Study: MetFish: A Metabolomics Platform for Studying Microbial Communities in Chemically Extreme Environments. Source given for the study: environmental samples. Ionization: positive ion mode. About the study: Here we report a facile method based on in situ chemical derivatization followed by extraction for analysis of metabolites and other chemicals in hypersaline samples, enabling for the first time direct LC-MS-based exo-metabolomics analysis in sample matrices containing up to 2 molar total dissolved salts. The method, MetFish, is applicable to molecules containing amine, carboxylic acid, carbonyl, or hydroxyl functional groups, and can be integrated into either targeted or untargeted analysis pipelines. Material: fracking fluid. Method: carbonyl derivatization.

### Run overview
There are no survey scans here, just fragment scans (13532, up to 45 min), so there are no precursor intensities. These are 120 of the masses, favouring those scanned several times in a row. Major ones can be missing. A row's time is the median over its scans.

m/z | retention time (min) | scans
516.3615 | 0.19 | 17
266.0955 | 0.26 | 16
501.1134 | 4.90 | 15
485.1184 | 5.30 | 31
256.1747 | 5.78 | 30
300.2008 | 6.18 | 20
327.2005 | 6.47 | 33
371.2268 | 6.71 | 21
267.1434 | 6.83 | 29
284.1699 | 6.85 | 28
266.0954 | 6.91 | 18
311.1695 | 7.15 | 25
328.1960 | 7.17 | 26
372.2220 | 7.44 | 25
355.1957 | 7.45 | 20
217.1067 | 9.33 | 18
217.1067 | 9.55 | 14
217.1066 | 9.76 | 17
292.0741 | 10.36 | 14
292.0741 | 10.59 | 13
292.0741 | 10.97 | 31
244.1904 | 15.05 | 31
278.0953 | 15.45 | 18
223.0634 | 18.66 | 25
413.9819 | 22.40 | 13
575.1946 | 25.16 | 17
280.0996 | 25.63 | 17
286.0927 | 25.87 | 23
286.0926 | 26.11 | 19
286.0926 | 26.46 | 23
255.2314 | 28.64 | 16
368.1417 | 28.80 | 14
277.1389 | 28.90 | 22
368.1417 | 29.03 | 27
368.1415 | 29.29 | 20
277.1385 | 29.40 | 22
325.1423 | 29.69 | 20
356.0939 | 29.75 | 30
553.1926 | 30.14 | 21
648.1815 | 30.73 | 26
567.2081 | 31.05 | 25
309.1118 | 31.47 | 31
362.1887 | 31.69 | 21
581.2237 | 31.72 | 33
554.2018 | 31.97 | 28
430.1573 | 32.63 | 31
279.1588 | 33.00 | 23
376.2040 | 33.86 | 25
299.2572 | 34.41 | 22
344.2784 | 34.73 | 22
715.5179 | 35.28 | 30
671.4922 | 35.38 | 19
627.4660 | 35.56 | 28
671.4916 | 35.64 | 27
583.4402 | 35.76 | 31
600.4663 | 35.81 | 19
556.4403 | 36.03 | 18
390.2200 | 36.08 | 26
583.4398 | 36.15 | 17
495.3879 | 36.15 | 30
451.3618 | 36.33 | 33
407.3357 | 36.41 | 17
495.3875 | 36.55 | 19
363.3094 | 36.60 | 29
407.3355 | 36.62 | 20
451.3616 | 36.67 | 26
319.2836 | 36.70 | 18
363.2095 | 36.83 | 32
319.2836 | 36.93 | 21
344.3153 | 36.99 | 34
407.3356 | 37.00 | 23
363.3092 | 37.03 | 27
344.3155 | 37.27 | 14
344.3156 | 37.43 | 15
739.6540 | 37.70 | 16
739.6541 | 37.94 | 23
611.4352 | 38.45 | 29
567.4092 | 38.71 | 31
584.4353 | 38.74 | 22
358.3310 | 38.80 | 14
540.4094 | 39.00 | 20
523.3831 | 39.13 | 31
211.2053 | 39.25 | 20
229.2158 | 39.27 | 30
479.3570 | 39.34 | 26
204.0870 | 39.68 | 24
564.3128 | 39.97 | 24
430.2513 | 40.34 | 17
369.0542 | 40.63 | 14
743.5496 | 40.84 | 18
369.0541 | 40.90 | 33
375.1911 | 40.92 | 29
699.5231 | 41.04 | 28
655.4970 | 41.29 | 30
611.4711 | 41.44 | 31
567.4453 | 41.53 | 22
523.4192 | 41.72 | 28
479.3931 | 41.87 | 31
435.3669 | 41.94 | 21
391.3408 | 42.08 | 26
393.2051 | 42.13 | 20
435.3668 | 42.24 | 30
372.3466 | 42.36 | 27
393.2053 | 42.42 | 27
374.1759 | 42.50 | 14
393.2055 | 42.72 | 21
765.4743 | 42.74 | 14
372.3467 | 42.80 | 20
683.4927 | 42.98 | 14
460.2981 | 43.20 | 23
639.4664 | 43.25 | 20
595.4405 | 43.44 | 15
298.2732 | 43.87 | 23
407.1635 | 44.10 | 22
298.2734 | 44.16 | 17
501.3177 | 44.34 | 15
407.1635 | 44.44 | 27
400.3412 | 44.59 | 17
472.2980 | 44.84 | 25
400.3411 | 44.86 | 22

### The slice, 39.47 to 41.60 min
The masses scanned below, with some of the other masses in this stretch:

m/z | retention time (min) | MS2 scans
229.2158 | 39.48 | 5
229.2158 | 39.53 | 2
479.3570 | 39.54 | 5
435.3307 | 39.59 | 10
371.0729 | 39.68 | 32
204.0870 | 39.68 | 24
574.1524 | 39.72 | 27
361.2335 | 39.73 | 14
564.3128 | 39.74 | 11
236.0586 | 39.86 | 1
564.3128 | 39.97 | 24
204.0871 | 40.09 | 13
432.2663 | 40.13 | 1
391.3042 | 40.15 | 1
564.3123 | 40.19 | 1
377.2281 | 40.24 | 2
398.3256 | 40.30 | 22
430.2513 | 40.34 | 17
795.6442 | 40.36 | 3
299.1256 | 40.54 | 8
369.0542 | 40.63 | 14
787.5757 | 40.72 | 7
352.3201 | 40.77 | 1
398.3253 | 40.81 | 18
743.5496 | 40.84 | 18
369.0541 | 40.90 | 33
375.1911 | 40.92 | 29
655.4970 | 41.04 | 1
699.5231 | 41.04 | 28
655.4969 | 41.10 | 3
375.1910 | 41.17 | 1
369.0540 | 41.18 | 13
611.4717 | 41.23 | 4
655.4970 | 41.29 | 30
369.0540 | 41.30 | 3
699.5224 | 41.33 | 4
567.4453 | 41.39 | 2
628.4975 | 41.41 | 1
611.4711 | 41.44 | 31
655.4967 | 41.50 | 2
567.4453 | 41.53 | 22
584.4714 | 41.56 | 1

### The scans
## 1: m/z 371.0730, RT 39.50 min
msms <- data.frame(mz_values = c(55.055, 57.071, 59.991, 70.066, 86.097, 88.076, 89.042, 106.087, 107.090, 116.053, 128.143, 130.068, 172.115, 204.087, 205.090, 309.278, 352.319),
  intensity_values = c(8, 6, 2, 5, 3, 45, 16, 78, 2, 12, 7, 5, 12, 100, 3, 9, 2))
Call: Small ions: 128.143 C8H18N+, 106.087 C4H12NO2+, 88.076 C4H10NO+, 57.071 C4H9+, 55.055 C4H7+.

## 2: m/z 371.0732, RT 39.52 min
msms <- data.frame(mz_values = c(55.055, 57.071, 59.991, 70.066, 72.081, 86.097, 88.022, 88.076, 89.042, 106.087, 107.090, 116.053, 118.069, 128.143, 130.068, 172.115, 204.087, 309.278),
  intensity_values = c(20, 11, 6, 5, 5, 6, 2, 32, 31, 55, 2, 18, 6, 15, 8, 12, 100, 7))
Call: Small ions: 128.143 C8H18N+, 106.087 C4H12NO2+, 88.076 C4H10NO+, 86.097 C5H12N+, 70.066 C4H8N+, 57.071 C4H9+, 55.055 C4H7+.

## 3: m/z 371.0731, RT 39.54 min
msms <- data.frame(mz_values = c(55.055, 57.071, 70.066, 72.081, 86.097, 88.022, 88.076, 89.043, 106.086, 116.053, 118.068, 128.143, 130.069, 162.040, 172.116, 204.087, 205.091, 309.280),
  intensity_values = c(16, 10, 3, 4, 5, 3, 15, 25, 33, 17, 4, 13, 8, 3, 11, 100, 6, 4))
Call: Small ions: 128.143 C8H18N+, 106.086 C4H12NO2+, 88.076 C4H10NO+, 57.071 C4H9+, 55.055 C4H7+.

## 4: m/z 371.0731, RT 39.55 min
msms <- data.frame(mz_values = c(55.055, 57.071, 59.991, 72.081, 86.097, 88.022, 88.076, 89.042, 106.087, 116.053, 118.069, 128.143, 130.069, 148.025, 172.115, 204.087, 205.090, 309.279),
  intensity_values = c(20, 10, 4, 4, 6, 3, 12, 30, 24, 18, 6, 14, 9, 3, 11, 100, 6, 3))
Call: Small ions: 128.143 C8H18N+, 106.087 C4H12NO2+, 88.076 C4H10NO+, 86.097 C5H12N+, 57.071 C4H9+, 55.055 C4H7+.

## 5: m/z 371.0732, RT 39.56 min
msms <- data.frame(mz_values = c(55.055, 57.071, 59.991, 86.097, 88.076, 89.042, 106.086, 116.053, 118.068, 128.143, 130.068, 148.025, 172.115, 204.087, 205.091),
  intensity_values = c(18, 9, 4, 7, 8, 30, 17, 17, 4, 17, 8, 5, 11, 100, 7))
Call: Small ions: 128.143 C8H18N+, 106.086 C4H12NO2+, 88.076 C4H10NO+, 86.097 C5H12N+, 57.071 C4H9+, 55.055 C4H7+.

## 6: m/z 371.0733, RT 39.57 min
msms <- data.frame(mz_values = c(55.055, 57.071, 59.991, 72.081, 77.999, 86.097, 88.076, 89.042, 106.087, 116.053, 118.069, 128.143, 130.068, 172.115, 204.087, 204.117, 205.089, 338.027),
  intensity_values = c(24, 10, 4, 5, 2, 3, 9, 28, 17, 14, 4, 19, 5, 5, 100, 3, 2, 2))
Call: Small ions: 128.143 C8H18N+, 106.087 C4H12NO2+, 88.076 C4H10NO+, 57.071 C4H9+, 55.055 C4H7+.

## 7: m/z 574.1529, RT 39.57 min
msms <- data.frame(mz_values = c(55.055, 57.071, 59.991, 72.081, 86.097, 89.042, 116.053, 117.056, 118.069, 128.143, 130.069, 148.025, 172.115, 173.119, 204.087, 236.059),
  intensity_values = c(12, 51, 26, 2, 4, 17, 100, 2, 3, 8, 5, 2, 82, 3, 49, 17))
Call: Small ions: 128.143 C8H18N+, 57.071 C4H9+, 55.055 C4H7+.

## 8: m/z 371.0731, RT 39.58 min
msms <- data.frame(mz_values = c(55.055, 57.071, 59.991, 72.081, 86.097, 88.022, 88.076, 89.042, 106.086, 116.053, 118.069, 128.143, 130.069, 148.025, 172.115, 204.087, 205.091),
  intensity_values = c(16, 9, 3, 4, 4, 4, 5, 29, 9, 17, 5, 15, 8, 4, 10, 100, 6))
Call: Candidate ion formulas, none certain: C15H19N2O5S2+ 0.15. Small ions: 128.143 C8H18N+, 106.086 C4H12NO2+, 88.076 C4H10NO+, 57.071 C4H9+, 55.055 C4H7+.

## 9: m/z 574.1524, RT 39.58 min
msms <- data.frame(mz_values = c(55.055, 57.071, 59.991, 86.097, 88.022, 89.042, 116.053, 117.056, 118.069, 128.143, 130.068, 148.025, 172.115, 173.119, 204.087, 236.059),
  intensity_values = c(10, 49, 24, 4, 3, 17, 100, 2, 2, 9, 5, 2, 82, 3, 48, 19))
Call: Small ions: 128.143 C8H18N+, 57.071 C4H9+, 55.055 C4H7+.

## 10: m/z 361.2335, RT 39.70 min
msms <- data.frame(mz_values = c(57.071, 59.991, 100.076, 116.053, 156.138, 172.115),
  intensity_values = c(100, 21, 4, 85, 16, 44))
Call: Best ion formula, uncertain: C18H37N2OS2+.
Peak formulas, by exact mass:
57.071 C4H9+
59.991 CH2NS+
100.076 C5H10NO+
116.053 C5H10NS+
156.138 C9H18NO+
172.115 C9H18NS+

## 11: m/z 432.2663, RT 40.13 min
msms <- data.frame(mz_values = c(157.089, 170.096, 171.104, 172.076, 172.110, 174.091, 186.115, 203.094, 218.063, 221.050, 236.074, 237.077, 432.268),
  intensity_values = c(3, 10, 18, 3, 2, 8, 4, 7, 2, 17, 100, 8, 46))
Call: Likely formula C24H37N3O2S ([M+H]+, ion C24H38N3O2S+). Likely class: Naphthalenes.
Peak formulas, by exact mass:
170.096 C12H12N+
221.050 C11H11NO2S+•
236.074 C12H14NO2S+
432.268 precursor
Ranked candidates for C24H37N3O2S [M+H]+:
19% CCCCCCCCCCCC=NNS(=O)(=O)c1cccc2c(N(C)C)cccc12 (in silico)
81% something else

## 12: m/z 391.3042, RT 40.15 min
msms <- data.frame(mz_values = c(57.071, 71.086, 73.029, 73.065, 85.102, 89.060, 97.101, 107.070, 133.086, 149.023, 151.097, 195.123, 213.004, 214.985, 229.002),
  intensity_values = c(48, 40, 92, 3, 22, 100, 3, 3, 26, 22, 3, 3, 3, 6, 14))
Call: Likely formula C21H42O6 ([M+H]+, ion C21H43O6+).
Peak formulas, by exact mass:
57.071 C4H9+
71.086 C5H11+
73.029 C3H5O2+
85.102 C6H13+
Ranked candidates:
29% 2-[2-[2-(2-dodecoxyethoxy)ethoxy]ethoxy]ethyl formate, CCCCCCCCCCCCOCCOCCOCCOCCOC=O as [M+H]+
4% CCCCCCCCCOCCOCCOCCOCCOCCOCCO as [M+H-H2O]+
67% something else

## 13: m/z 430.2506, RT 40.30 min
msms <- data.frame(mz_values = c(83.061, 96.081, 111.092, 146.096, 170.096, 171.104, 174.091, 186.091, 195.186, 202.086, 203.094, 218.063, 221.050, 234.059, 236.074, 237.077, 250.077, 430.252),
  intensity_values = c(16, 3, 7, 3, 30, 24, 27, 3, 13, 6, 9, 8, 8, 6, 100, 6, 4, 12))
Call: Best ion formula, uncertain: C24H36N3O2S+.
Peak formulas, by exact mass:
83.061 C4H7N2+
111.092 C6H11N2+
170.096 C12H12N+
195.186 C12H23N2+
218.063 C12H12NOS+
234.059 C12H12NO2S+
430.252 precursor

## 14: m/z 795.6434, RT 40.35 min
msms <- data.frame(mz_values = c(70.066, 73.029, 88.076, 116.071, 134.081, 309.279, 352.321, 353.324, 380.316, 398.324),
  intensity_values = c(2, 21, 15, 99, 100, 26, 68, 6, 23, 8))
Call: Likely formula C23H43NO4 ([2M+H]+, ion C46H87N2O8+). This ion alone may not settle the call.
Peak formulas, by exact mass:
73.029 C3H5O2+
88.076 C4H10NO+
116.071 C5H10NO2+
134.081 C5H12NO3+
309.279 C20H37O2+
380.316 C23H42NO3+

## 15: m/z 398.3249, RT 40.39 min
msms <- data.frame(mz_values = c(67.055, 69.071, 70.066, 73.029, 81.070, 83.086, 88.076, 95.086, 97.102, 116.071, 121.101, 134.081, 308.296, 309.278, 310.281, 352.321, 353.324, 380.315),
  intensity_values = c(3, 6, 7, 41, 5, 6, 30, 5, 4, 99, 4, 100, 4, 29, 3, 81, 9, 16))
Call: Ion formula C23H44NO4+; adduct and structure open. Likely class: Fatty Acyls.
Peak formulas, by exact mass:
69.071 C5H9+
70.066 C4H8N+
73.029 C3H5O2+
81.070 C6H9+
83.086 C6H11+
88.076 C4H10NO+
95.086 C7H11+
97.102 C7H13+
116.071 C5H10NO2+
121.101 C9H13+
134.081 C5H12NO3+

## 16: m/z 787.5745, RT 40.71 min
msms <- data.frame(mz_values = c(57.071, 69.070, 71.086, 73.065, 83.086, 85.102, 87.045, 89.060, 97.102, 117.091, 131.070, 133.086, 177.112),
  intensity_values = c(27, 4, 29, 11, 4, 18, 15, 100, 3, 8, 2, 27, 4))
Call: Tentatively CCCCCCCCCCCCCCOCCOCCOCCOCCOCCOCCOCCOCCOCCOCCOCCOCCOCCO or a related isomer (C40H82O14, [M+H]+). Likely class: Organooxygen compounds.
Peak formulas, by exact mass:
57.071 C4H9+
69.070 C5H9+
71.086 C5H11+
73.065 C4H9O+
85.102 C6H13+
87.045 C4H7O2+
89.060 C4H9O2+
117.091 C6H13O2+
133.086 C6H13O3+
Ranked candidates for C40H82O14 [M+H]+:
41% CCCCCCCCCCCCCCOCCOCCOCCOCCOCCOCCOCCOCCOCCOCCOCCOCCOCCO
59% something else

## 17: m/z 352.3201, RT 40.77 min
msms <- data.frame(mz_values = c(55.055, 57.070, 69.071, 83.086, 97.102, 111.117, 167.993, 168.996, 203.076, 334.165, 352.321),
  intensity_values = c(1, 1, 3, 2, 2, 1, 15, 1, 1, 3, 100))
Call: Best ion formula, uncertain: C22H42NO2+.

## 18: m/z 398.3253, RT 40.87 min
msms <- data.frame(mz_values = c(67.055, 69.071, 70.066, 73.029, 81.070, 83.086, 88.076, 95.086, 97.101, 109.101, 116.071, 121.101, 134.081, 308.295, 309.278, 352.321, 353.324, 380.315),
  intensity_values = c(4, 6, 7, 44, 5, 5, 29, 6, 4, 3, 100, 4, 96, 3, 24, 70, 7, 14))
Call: Ion formula C23H44NO4+; adduct and structure open. Likely class: Fatty Acyls.
Peak formulas, by exact mass:
69.071 C5H9+
70.066 C4H8N+
73.029 C3H5O2+
81.070 C6H9+
83.086 C6H11+
88.076 C4H10NO+
95.086 C7H11+
116.071 C5H10NO2+
134.081 C5H12NO3+

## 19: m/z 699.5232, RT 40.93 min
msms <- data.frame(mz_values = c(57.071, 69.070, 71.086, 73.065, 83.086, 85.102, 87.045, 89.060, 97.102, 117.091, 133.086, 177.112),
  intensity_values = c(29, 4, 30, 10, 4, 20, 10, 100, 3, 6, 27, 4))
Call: Tentatively CCCCCCCCCCCCCCOCCOCCOCCOCCOCCOCCOCCOCCOCCOCCOCCO or a related isomer (C36H74O12, [M+H]+). Likely class: Organooxygen compounds.
Peak formulas, by exact mass:
57.071 C4H9+
69.070 C5H9+
71.086 C5H11+
73.065 C4H9O+
85.102 C6H13+
87.045 C4H7O2+
89.060 C4H9O2+
117.091 C6H13O2+
133.086 C6H13O3+

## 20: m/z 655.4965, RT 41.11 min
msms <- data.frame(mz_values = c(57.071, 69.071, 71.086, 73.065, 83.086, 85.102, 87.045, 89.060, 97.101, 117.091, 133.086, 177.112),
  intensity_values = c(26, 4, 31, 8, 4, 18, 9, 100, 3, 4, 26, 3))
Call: Tentatively CCCCCCCCCCCCCCOCCOCCOCCOCCOCCOCCOCCOCCOCCOCCO or a related isomer (C34H70O11, [M+H]+). Likely class: Organooxygen compounds.
Peak formulas, by exact mass:
57.071 C4H9+
69.071 C5H9+
71.086 C5H11+
73.065 C4H9O+
85.102 C6H13+
87.045 C4H7O2+
89.060 C4H9O2+
117.091 C6H13O2+
133.086 C6H13O3+

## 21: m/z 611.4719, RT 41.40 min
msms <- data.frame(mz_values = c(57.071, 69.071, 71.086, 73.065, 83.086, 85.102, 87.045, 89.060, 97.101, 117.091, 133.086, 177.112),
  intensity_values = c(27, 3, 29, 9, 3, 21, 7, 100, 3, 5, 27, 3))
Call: Tentatively CCCCCCCCCCCCCCOCCOCCOCCOCCOCCOCCOCCOCCOCCO or a related isomer (C32H66O10, [M+H]+). Likely class: Organooxygen compounds.
Peak formulas, by exact mass:
57.071 C4H9+
71.086 C5H11+
73.065 C4H9O+
85.102 C6H13+
87.045 C4H7O2+
89.060 C4H9O2+
117.091 C6H13O2+
133.086 C6H13O3+

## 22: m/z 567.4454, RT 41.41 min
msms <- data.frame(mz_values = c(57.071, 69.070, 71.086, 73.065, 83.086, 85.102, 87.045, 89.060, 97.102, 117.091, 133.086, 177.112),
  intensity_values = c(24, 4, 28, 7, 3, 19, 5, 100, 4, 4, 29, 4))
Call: Tentatively CCCCCCCCCCCCCCOCCOCCOCCOCCOCCOCCOCCOCCO or a related isomer (C30H62O9, [M+H]+). Likely class: Organooxygen compounds.
Peak formulas, by exact mass:
57.071 C4H9+
71.086 C5H11+
73.065 C4H9O+
85.102 C6H13+
87.045 C4H7O2+
89.060 C4H9O2+
97.102 C7H13+
133.086 C6H13O3+
177.112 C8H17O4+

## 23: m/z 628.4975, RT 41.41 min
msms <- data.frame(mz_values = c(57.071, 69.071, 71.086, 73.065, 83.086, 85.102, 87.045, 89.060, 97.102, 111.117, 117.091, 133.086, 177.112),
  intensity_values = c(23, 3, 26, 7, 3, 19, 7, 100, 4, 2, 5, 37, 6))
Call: Elutes with scan 21, and together they fit one molecule, C32H66O10, as [M+H]+ there and [M+NH4]+ here. That would make the ion C32H70NO10+.
Peak formulas, by exact mass:
57.071 C4H9+
71.086 C5H11+
73.065 C4H9O+
85.102 C6H13+
87.045 C4H7O2+
89.060 C4H9O2+
117.091 C6H13O2+
133.086 C6H13O3+
177.112 C8H17O4+

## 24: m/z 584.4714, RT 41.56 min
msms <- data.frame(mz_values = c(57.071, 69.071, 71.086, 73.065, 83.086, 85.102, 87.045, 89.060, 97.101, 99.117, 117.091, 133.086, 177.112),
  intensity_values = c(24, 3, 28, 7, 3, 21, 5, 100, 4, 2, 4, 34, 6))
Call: Comes out with scan 22, and together they fit one molecule, C30H62O9, as [M+H]+ there and [M+NH4]+ here. Tentatively CCCCCCCCCCCCCCOCCOCCOCCOCCOCCOCCOCCOCCO or a related isomer (C30H62O9, [M+NH4]+). Likely class: Organooxygen compounds.
Peak formulas, by exact mass:
57.071 C4H9+
71.086 C5H11+
73.065 C4H9O+
85.102 C6H13+
87.045 C4H7O2+
89.060 C4H9O2+
133.086 C6H13O3+
177.112 C8H17O4+
Ranked candidates for C30H62O9 [M+NH4]+:
36% CCCCCCCCCCCCCCOCCOCCOCCOCCOCCOCCOCCOCCO
64% something else

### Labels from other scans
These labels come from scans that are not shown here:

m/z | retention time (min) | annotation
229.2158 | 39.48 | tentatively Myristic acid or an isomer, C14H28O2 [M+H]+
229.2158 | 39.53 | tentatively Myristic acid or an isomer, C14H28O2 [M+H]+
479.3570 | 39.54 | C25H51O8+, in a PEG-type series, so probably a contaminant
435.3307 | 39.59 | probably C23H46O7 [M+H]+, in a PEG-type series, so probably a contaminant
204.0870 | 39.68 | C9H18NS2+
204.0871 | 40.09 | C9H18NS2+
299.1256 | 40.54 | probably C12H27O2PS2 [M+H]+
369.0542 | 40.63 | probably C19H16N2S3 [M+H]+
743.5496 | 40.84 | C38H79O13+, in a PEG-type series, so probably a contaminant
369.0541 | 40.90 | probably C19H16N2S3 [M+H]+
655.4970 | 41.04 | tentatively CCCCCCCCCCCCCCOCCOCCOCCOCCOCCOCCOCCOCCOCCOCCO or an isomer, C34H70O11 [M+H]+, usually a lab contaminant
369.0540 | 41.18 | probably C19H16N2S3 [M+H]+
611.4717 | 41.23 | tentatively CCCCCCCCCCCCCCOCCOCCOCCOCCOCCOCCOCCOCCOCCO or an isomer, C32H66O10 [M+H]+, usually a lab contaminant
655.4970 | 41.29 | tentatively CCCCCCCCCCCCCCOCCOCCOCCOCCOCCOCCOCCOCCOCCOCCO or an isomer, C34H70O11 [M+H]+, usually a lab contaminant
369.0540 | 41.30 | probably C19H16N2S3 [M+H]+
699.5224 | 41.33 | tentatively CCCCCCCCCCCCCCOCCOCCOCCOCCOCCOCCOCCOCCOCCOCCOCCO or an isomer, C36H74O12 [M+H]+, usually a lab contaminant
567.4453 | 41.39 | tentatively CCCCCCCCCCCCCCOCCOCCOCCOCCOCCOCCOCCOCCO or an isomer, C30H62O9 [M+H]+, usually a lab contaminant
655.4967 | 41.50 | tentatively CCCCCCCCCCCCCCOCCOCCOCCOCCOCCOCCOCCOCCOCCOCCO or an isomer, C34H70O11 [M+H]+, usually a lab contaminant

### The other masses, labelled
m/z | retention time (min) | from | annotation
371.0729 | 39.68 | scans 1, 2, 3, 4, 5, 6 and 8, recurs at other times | unknown (perhaps background, or a peak's tail)
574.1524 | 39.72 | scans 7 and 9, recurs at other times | unknown (perhaps background, or a peak's tail)
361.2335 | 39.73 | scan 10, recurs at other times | tentatively C18H37N2OS2+ (perhaps background, or a peak's tail)
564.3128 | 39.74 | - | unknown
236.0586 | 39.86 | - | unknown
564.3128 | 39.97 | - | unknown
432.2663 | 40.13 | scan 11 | probably C24H37N3O2S [M+H]+
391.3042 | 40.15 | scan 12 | probably C21H42O6 [M+H]+, in a PEG-type series, so probably a contaminant
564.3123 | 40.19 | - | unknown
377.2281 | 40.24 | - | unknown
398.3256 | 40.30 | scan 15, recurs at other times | C23H44NO4+ (perhaps background, or a peak's tail)
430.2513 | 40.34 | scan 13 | tentatively C24H36N3O2S+
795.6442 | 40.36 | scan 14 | probably C23H43NO4 [2M+H]+
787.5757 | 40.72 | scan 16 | tentatively CCCCCCCCCCCCCCOCCOCCOCCOCCOCCOCCOCCOCCOCCOCCOCCOCCOCCO or an isomer, C40H82O14 [M+H]+, usually a lab contaminant
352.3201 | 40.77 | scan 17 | tentatively C22H42NO2+
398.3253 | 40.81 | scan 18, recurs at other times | C23H44NO4+ (perhaps background, or a peak's tail)
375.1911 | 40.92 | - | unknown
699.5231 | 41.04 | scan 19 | tentatively CCCCCCCCCCCCCCOCCOCCOCCOCCOCCOCCOCCOCCOCCOCCOCCO or an isomer, C36H74O12 [M+H]+, usually a lab contaminant
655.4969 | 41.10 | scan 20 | tentatively CCCCCCCCCCCCCCOCCOCCOCCOCCOCCOCCOCCOCCOCCOCCO or an isomer, C34H70O11 [M+H]+, usually a lab contaminant
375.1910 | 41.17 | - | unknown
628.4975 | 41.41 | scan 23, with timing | probably [M+NH4]+ of the molecule that gives 611.4711 (tentatively CCCCCCCCCCCCCCOCCOCCOCCOCCOCCOCCOCCOCCOCCO or an isomer), usually a lab contaminant
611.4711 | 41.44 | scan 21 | tentatively CCCCCCCCCCCCCCOCCOCCOCCOCCOCCOCCOCCOCCOCCO or an isomer, C32H66O10 [M+H]+, usually a lab contaminant
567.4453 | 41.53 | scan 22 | tentatively CCCCCCCCCCCCCCOCCOCCOCCOCCOCCOCCOCCOCCO or an isomer, C30H62O9 [M+H]+, usually a lab contaminant
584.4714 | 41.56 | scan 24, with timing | probably [M+NH4]+ of the molecule that gives 567.4453 (tentatively CCCCCCCCCCCCCCOCCOCCOCCOCCOCCOCCOCCOCCO or an isomer), usually a lab contaminant

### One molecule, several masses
- At 41.44 min, 2 masses probably come from one molecule, tentatively CCCCCCCCCCCCCCOCCOCCOCCOCCOCCOCCOCCOCCOCCO or an isomer (C32H66O10), usually a lab contaminant: 611.4711 [M+H]+ and 628.4975 [M+NH4]+.
- At 41.53 min, 2 masses probably come from one molecule, tentatively CCCCCCCCCCCCCCOCCOCCOCCOCCOCCOCCOCCOCCO or an isomer (C30H62O9), usually a lab contaminant: 567.4453 [M+H]+ and 584.4714 [M+NH4]+.